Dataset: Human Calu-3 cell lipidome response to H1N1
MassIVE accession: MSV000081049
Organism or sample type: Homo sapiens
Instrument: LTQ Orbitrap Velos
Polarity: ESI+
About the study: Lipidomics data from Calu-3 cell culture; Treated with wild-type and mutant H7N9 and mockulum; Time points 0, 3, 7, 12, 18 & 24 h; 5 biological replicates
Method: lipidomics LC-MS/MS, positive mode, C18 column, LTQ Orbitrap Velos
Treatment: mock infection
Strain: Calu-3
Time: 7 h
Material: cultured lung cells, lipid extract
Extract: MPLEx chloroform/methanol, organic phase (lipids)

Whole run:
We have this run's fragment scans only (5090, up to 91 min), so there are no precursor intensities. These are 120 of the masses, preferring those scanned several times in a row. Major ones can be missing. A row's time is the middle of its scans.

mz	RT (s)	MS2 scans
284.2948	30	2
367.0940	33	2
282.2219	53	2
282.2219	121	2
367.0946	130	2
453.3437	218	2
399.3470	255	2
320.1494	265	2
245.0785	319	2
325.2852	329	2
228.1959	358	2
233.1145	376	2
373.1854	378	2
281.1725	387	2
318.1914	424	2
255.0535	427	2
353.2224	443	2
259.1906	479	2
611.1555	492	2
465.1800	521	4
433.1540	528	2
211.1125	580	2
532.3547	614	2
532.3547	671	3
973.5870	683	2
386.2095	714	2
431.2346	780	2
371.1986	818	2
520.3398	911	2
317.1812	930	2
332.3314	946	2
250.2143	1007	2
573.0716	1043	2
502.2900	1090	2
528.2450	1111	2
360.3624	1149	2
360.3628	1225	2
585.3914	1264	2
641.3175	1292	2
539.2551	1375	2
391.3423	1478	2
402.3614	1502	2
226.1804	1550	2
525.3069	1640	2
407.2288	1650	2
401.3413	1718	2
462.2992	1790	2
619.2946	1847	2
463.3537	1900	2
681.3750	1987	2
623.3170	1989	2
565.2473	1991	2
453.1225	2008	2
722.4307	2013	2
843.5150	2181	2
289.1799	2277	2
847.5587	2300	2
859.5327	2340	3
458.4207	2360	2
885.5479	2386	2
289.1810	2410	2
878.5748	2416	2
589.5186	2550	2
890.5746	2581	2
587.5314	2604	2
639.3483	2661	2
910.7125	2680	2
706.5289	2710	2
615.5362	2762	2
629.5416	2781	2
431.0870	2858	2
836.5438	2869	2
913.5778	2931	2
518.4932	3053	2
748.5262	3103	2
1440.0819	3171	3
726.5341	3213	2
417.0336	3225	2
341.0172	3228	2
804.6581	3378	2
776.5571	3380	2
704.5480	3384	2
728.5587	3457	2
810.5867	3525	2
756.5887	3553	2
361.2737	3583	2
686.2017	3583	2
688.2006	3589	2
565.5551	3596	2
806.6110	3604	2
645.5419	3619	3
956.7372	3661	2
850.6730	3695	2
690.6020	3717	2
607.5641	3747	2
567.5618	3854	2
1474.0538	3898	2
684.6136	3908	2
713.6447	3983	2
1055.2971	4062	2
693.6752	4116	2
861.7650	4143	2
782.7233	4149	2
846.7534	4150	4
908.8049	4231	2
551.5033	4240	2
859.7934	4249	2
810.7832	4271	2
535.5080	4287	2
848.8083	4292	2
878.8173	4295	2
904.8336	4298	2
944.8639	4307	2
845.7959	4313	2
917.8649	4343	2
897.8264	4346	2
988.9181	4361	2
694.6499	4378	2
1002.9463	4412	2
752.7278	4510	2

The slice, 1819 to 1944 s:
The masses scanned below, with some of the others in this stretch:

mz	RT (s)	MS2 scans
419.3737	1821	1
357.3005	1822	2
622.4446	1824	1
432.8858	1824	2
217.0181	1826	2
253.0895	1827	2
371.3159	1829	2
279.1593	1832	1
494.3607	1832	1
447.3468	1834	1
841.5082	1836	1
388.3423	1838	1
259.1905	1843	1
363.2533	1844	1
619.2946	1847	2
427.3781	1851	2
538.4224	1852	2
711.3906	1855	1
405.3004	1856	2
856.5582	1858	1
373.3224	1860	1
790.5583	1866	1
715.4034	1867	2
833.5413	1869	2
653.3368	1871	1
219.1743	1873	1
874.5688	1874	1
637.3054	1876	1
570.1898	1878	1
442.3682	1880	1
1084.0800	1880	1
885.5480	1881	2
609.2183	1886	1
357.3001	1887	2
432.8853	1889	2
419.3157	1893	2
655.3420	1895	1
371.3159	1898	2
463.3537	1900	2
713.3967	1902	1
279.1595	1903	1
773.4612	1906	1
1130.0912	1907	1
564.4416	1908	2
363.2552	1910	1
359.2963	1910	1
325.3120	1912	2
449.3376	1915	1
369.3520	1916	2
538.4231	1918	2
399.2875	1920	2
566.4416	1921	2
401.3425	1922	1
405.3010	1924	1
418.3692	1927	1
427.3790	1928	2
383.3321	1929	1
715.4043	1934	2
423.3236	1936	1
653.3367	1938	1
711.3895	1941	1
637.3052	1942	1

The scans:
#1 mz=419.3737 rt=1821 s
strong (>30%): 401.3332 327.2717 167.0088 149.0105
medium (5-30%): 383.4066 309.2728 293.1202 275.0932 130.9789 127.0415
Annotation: Ion formula C24H51O5+; adduct and structure open. This scan alone may not settle the call. Some main peaks are unassigned, so the spectrum may be mixed.

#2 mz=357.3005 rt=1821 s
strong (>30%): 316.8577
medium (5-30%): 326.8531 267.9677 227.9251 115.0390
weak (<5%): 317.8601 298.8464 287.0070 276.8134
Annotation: Ion formula probably C21H41O4+. Some main peaks are unassigned, so the spectrum may be mixed.

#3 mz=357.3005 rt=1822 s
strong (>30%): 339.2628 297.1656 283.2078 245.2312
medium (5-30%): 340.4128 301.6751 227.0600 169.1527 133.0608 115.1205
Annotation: Ion formula C21H41O4+; adduct and structure open. This scan alone may not settle the call.

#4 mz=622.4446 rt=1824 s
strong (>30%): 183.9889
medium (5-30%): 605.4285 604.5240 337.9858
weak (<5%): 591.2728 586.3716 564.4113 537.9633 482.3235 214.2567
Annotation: Ion formula probably C32H65NO8P+. This scan alone may not settle the call.

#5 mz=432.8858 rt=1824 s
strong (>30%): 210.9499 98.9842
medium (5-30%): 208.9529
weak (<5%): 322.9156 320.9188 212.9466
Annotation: Reads as inorganic or metal-containing ion. (p = 0.80)

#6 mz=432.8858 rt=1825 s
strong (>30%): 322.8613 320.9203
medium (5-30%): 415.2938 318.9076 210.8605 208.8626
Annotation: Reads as inorganic or metal-containing ion. (p = 0.80)

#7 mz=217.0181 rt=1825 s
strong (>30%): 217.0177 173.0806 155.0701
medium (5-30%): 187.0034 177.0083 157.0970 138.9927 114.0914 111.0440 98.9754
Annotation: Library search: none. No confident formula.

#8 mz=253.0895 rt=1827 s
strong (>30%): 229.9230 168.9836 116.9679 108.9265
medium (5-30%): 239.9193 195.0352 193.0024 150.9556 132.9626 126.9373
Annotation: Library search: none. No confident formula.

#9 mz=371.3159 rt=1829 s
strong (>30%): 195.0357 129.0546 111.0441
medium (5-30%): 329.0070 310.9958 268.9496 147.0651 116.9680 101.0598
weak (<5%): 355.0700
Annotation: Ion formula C22H43O4+; adduct and structure open. (p = 0.98). Likely class: Fatty Acyls.
Peak assignments:
101.0598 = C5H9O2+
111.0441 = C6H7O2+
129.0546 = C6H9O3+
147.0651 = C6H11O4+

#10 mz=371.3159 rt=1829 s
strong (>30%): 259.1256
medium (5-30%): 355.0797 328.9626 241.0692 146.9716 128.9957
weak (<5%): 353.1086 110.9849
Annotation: Ion formula C22H43O4+; adduct and structure open. This scan alone may not settle the call. Some main peaks are unassigned, so the spectrum may be mixed.

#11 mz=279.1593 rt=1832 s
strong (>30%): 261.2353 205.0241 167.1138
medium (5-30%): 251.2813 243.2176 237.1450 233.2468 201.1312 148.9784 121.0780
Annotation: Ion formula C16H23O4+; adduct and structure open. This scan alone may not settle the call. Some main peaks are unassigned, so the spectrum may be mixed.

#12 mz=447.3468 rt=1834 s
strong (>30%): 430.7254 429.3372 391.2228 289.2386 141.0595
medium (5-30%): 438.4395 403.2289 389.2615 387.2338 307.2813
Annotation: Ion formula probably C28H47O4+.

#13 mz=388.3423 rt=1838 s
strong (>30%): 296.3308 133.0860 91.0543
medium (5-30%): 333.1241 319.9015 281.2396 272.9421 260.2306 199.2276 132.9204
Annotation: Ion formula probably C22H46NO4+. (p = 0.77).
Peak assignments:
91.0543 = C7H7+
296.3308 = C20H42N+ loss of C2H4O4

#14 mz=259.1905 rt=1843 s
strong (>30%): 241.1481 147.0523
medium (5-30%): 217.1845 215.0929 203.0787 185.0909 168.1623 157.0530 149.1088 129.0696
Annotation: Ion formula probably C14H27O4+. Another ion of the same compound would help confirm this. Some main peaks are unassigned, so the spectrum may be mixed.

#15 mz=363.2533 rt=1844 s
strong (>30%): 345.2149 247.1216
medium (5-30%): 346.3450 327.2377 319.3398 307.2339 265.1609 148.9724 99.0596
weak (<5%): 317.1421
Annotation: Ion formula C22H35O4+; adduct and structure open. This scan alone may not settle the call. Some main peaks are unassigned, so the spectrum may be mixed.

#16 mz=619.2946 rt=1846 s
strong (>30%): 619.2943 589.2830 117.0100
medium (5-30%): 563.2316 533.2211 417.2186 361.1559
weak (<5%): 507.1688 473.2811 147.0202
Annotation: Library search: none. No confident formula. Mass differences fit CH2O to 589.2830, C4H8 to 563.2316.

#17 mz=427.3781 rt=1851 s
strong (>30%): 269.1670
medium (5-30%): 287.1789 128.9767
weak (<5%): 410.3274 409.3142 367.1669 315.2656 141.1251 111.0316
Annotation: Ion formula C26H51O4+; adduct and structure open. This scan alone may not settle the call. Some main peaks are unassigned, so the spectrum may be mixed.

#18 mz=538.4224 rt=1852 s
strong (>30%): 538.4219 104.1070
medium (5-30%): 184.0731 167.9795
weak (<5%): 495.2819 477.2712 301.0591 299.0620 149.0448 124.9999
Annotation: Likely formula C28H60NO6P ([M+H]+, ion C28H61NO6P+). (p = 0.99).
Peak assignments:
104.1070 = C5H14NO+
184.0731 = C5H15NO4P+
538.4219 = C28H61NO6P+ precursor

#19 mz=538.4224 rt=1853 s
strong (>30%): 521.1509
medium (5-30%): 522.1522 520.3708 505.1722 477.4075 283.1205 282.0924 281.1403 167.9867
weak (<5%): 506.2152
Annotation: Ion formula C28H61NO6P+; adduct and structure open. This scan alone may not settle the call. Some main peaks are unassigned, so the spectrum may be mixed.

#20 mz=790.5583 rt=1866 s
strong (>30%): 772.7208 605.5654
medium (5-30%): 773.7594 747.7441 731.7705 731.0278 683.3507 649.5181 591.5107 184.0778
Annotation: Ion formula probably C42H81NO10P+.

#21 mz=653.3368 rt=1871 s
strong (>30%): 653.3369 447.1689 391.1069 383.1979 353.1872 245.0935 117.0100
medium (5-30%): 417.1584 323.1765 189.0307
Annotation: Ion formula probably C34H55O8P2+. (p = 0.57).
Peak assignments:
189.0307 = C7H10O4P+
245.0935 = C11H18O4P+
323.1765 = C18H28O3P+
353.1872 = C19H30O4P+
383.1979 = C20H32O5P+
391.1069 = C16H25O7P2+
417.1584 = C19H31O6P2+
447.1689 = C20H33O7P2+
653.3369 = C34H55O8P2+ precursor

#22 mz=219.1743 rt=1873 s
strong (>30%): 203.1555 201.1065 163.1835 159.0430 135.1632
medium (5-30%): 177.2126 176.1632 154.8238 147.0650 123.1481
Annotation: Ion formula probably C15H23O+. This scan alone may not settle the call. Some main peaks are unassigned, so the spectrum may be mixed.

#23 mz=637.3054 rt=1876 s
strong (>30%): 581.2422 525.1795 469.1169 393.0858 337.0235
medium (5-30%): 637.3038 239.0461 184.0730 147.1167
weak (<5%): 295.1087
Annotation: Ion formula probably C33H51O8P2+. (p = 0.58).
Peak assignments:
147.1167 = C11H15+
239.0461 = C11H12O4P+
295.1087 = C15H20O4P+
337.0235 = C11H15O8P2+
393.0858 = C15H23O8P2+
469.1169 = C21H27O8P2+
525.1795 = C25H35O8P2+
581.2422 = C29H43O8P2+ loss of C4H8
637.3038 = C33H51O8P2+ precursor
Possible structures for C33H50O8P2 [M+H]+ (probability):
28% CC(C)(C)c1ccc(OP2(=O)OCC3(CO2)COP(=O)(Oc2ccc(C(C)(C)C)cc2C(C)(C)C)OC3)c(C(C)(C)C)c1
72% not listed

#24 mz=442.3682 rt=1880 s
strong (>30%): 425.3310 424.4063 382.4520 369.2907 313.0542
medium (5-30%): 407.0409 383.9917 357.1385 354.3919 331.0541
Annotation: Ion formula probably C29H48NO2+. This scan alone may not settle the call. Some main peaks are unassigned, so the spectrum may be mixed.

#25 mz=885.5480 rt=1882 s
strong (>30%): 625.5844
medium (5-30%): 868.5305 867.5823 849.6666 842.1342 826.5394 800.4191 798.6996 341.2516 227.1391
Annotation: A weak lead: PI 38:5, C47H81O13P, [M+H]+. This scan alone may not settle the call. (p = 0.52)

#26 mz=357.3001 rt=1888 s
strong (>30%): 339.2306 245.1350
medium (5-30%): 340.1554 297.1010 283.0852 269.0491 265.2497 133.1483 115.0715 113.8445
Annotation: Ion formula probably C21H41O4+. This scan alone may not settle the call. Some main peaks are unassigned, so the spectrum may be mixed.

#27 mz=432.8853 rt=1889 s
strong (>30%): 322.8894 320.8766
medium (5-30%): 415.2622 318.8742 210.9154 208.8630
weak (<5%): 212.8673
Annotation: Reads as inorganic or metal-containing ion. This scan alone may not settle the call. (p = 0.78)

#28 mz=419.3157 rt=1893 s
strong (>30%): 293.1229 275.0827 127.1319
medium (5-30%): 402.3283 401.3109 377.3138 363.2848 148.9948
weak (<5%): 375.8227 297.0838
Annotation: Ion formula probably C26H43O4+. This scan alone may not settle the call. Some main peaks are unassigned, so the spectrum may be mixed.

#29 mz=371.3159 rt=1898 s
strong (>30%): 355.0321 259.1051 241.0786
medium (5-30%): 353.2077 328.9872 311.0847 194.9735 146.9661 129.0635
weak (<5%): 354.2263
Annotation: Ion formula C22H43O4+; adduct and structure open. This scan alone may not settle the call. Some main peaks are unassigned, so the spectrum may be mixed.

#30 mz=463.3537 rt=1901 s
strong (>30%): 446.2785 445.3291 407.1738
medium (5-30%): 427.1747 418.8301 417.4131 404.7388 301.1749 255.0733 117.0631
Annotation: Ion formula probably C27H47N2O4+. This scan alone may not settle the call. Some main peaks are unassigned, so the spectrum may be mixed.

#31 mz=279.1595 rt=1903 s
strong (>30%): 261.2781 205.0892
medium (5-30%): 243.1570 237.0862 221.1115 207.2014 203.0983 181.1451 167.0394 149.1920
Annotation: Ion formula C16H23O4+; adduct and structure open. This scan alone may not settle the call. Some main peaks are unassigned, so the spectrum may be mixed.

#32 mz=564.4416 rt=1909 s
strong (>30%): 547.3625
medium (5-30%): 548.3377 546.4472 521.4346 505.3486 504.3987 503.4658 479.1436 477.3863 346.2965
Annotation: Ion formula C30H63NO6P+; adduct and structure open. This scan alone may not settle the call. Some main peaks are unassigned, so the spectrum may be mixed.

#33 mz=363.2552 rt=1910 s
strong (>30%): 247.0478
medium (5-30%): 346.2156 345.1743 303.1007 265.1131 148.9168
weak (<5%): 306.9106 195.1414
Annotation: Ion formula probably C22H35O4+. This scan alone may not settle the call. Some main peaks are unassigned, so the spectrum may be mixed.

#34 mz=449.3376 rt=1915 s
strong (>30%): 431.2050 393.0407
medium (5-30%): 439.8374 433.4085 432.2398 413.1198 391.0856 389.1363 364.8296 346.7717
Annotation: Ion formula probably C26H45N2O4+. This scan alone may not settle the call. Some main peaks are unassigned, so the spectrum may be mixed.

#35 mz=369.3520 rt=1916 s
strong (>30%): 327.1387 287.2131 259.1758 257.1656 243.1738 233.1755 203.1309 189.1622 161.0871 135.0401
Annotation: Ion formula C27H45+; adduct and structure open. This scan alone may not settle the call. Some main peaks are unassigned, so the spectrum may be mixed.

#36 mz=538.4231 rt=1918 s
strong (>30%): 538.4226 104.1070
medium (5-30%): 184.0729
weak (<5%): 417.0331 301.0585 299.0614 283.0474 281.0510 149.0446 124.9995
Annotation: Likely formula C28H60NO6P ([M+H]+, ion C28H61NO6P+). (p = 0.97).
Peak assignments:
104.1070 = C5H14NO+
184.0729 = C5H15NO4P+
538.4226 = C28H61NO6P+ precursor

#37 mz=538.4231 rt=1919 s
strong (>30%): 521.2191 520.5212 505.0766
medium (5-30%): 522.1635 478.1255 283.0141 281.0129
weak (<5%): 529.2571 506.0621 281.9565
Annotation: Ion formula C28H61NO6P+; adduct and structure open. This scan alone may not settle the call. Some main peaks are unassigned, so the spectrum may be mixed.

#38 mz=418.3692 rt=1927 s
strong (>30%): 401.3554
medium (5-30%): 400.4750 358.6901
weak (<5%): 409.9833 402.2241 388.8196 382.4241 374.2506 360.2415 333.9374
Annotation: Ion formula probably C27H48NO2+. This scan alone may not settle the call. Some main peaks are unassigned, so the spectrum may be mixed.

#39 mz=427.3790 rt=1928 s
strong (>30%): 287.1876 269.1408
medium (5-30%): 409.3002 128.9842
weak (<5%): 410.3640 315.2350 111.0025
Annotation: Ion formula C26H51O4+; adduct and structure open. This scan alone may not settle the call. Some main peaks are unassigned, so the spectrum may be mixed.

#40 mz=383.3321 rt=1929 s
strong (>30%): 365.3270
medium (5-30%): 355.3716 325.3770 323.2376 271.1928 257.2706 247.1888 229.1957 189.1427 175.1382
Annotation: Ion formula probably C27H43O+. This scan alone may not settle the call.

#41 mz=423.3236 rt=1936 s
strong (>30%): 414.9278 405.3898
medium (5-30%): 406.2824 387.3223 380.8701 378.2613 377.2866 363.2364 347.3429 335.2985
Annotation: Ion formula probably C27H44NaO2+. Another ion of the same compound would help confirm this.

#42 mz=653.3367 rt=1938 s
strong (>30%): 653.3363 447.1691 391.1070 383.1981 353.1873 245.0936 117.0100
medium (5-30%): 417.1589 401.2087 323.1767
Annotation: Ion formula probably C34H55O8P2+. (p = 0.57).
Peak assignments:
245.0936 = C11H18O4P+
323.1767 = C18H28O3P+
353.1873 = C19H30O4P+
383.1981 = C20H32O5P+
391.1070 = C16H25O7P2+
417.1589 = C19H31O6P2+
447.1691 = C20H33O7P2+
653.3363 = C34H55O8P2+ precursor

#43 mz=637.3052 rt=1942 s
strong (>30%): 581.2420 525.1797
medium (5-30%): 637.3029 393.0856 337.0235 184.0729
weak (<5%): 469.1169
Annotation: Tentatively CC(C)(C)c1ccc(OP2(=O)OCC3(CO2)COP(=O)(Oc2ccc(C(C)(C)C)cc2C(C)(C)C)OC3)c(C(C)(C)C)c1 (C33H50O8P2, [M+H]+). This scan alone may not settle the call. (p = 0.58).
Peak assignments:
337.0235 = C11H15O8P2+
393.0856 = C15H23O8P2+
469.1169 = C21H27O8P2+
525.1797 = C25H35O8P2+
581.2420 = C29H43O8P2+ loss of C4H8
637.3029 = C33H51O8P2+ precursor
Possible structures for C33H50O8P2 [M+H]+ (probability):
58% CC(C)(C)c1ccc(OP2(=O)OCC3(CO2)COP(=O)(Oc2ccc(C(C)(C)C)cc2C(C)(C)C)OC3)c(C(C)(C)C)c1
42% not listed

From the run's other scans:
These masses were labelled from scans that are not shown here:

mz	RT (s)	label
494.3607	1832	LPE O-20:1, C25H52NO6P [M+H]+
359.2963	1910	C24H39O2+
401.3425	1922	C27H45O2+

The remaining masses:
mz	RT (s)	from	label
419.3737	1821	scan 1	probably C24H51O5+ (the spectrum may be mixed)
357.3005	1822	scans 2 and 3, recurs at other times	tentatively C21H41O4+ (the spectrum may be mixed) (perhaps background, or a peak's tail)
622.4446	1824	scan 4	tentatively C32H65NO8P+
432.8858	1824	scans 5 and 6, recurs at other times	probably an inorganic or metal-containing ion (perhaps background, or a peak's tail)
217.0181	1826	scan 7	not assigned
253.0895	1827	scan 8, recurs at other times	not assigned (perhaps background, or a peak's tail)
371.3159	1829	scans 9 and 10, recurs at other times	C22H43O4+ (perhaps background, or a peak's tail)
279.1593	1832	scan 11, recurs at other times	probably C16H23O4+ (the spectrum may be mixed) (perhaps background, or a peak's tail)
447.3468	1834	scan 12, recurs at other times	tentatively C28H47O4+ (perhaps background, or a peak's tail)
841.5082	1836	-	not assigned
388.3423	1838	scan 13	tentatively C22H46NO4+
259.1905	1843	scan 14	tentatively C14H27O4+ (the spectrum may be mixed)
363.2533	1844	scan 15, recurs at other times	probably C22H35O4+ (the spectrum may be mixed) (perhaps background, or a peak's tail)
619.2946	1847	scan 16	not assigned
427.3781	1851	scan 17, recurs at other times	probably C26H51O4+ (the spectrum may be mixed) (perhaps background, or a peak's tail)
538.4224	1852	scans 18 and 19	probably C28H60NO6P [M+H]+
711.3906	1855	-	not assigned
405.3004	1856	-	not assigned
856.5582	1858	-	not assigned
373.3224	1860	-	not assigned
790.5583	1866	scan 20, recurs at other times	tentatively C42H81NO10P+ (perhaps background, or a peak's tail)
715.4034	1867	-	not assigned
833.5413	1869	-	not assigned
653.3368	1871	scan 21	tentatively C34H55O8P2+
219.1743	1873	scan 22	tentatively C15H23O+ (the spectrum may be mixed)
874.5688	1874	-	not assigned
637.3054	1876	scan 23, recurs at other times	tentatively C33H51O8P2+ (perhaps background, or a peak's tail)
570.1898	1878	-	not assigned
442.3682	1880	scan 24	tentatively C29H48NO2+ (the spectrum may be mixed)
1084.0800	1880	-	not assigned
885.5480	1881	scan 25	tentatively PI 38:5, C47H81O13P [M+H]+
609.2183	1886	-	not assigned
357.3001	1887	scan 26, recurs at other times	tentatively C21H41O4+ (the spectrum may be mixed) (perhaps background, or a peak's tail)
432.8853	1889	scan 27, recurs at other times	probably an inorganic or metal-containing ion (perhaps background, or a peak's tail)
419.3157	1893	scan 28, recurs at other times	tentatively C26H43O4+ (the spectrum may be mixed) (perhaps background, or a peak's tail)
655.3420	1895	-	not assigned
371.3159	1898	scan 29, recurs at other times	probably C22H43O4+ (the spectrum may be mixed) (perhaps background, or a peak's tail)
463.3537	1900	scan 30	tentatively C27H47N2O4+ (the spectrum may be mixed)
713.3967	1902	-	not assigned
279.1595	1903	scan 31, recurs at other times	probably C16H23O4+ (the spectrum may be mixed) (perhaps background, or a peak's tail)
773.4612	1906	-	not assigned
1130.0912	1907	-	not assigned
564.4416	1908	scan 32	probably C30H63NO6P+ (the spectrum may be mixed)
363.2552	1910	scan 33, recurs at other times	tentatively C22H35O4+ (the spectrum may be mixed) (perhaps background, or a peak's tail)
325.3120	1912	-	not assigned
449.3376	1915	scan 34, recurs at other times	tentatively C26H45N2O4+ (the spectrum may be mixed) (perhaps background, or a peak's tail)
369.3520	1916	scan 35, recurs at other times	probably C27H45+ (the spectrum may be mixed) (perhaps background, or a peak's tail)
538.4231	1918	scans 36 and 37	probably C28H60NO6P [M+H]+
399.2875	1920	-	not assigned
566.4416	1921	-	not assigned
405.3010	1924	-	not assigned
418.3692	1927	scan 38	tentatively C27H48NO2+ (the spectrum may be mixed)
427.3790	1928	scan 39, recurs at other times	probably C26H51O4+ (the spectrum may be mixed) (perhaps background, or a peak's tail)
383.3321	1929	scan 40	tentatively C27H43O+
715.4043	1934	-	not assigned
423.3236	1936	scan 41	tentatively C27H44NaO2+
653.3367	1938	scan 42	tentatively C34H55O8P2+
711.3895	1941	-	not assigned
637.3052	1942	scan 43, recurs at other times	tentatively CC(C)(C)c1ccc(OP2(=O)OCC3(CO2)COP(=O)(Oc2ccc(C(C)(C)C)cc2C(C)(C)C)OC3)c(C(C)(C)C)c1, C33H50O8P2 [M+H]+, usually a lab contaminant (perhaps background, or a peak's tail)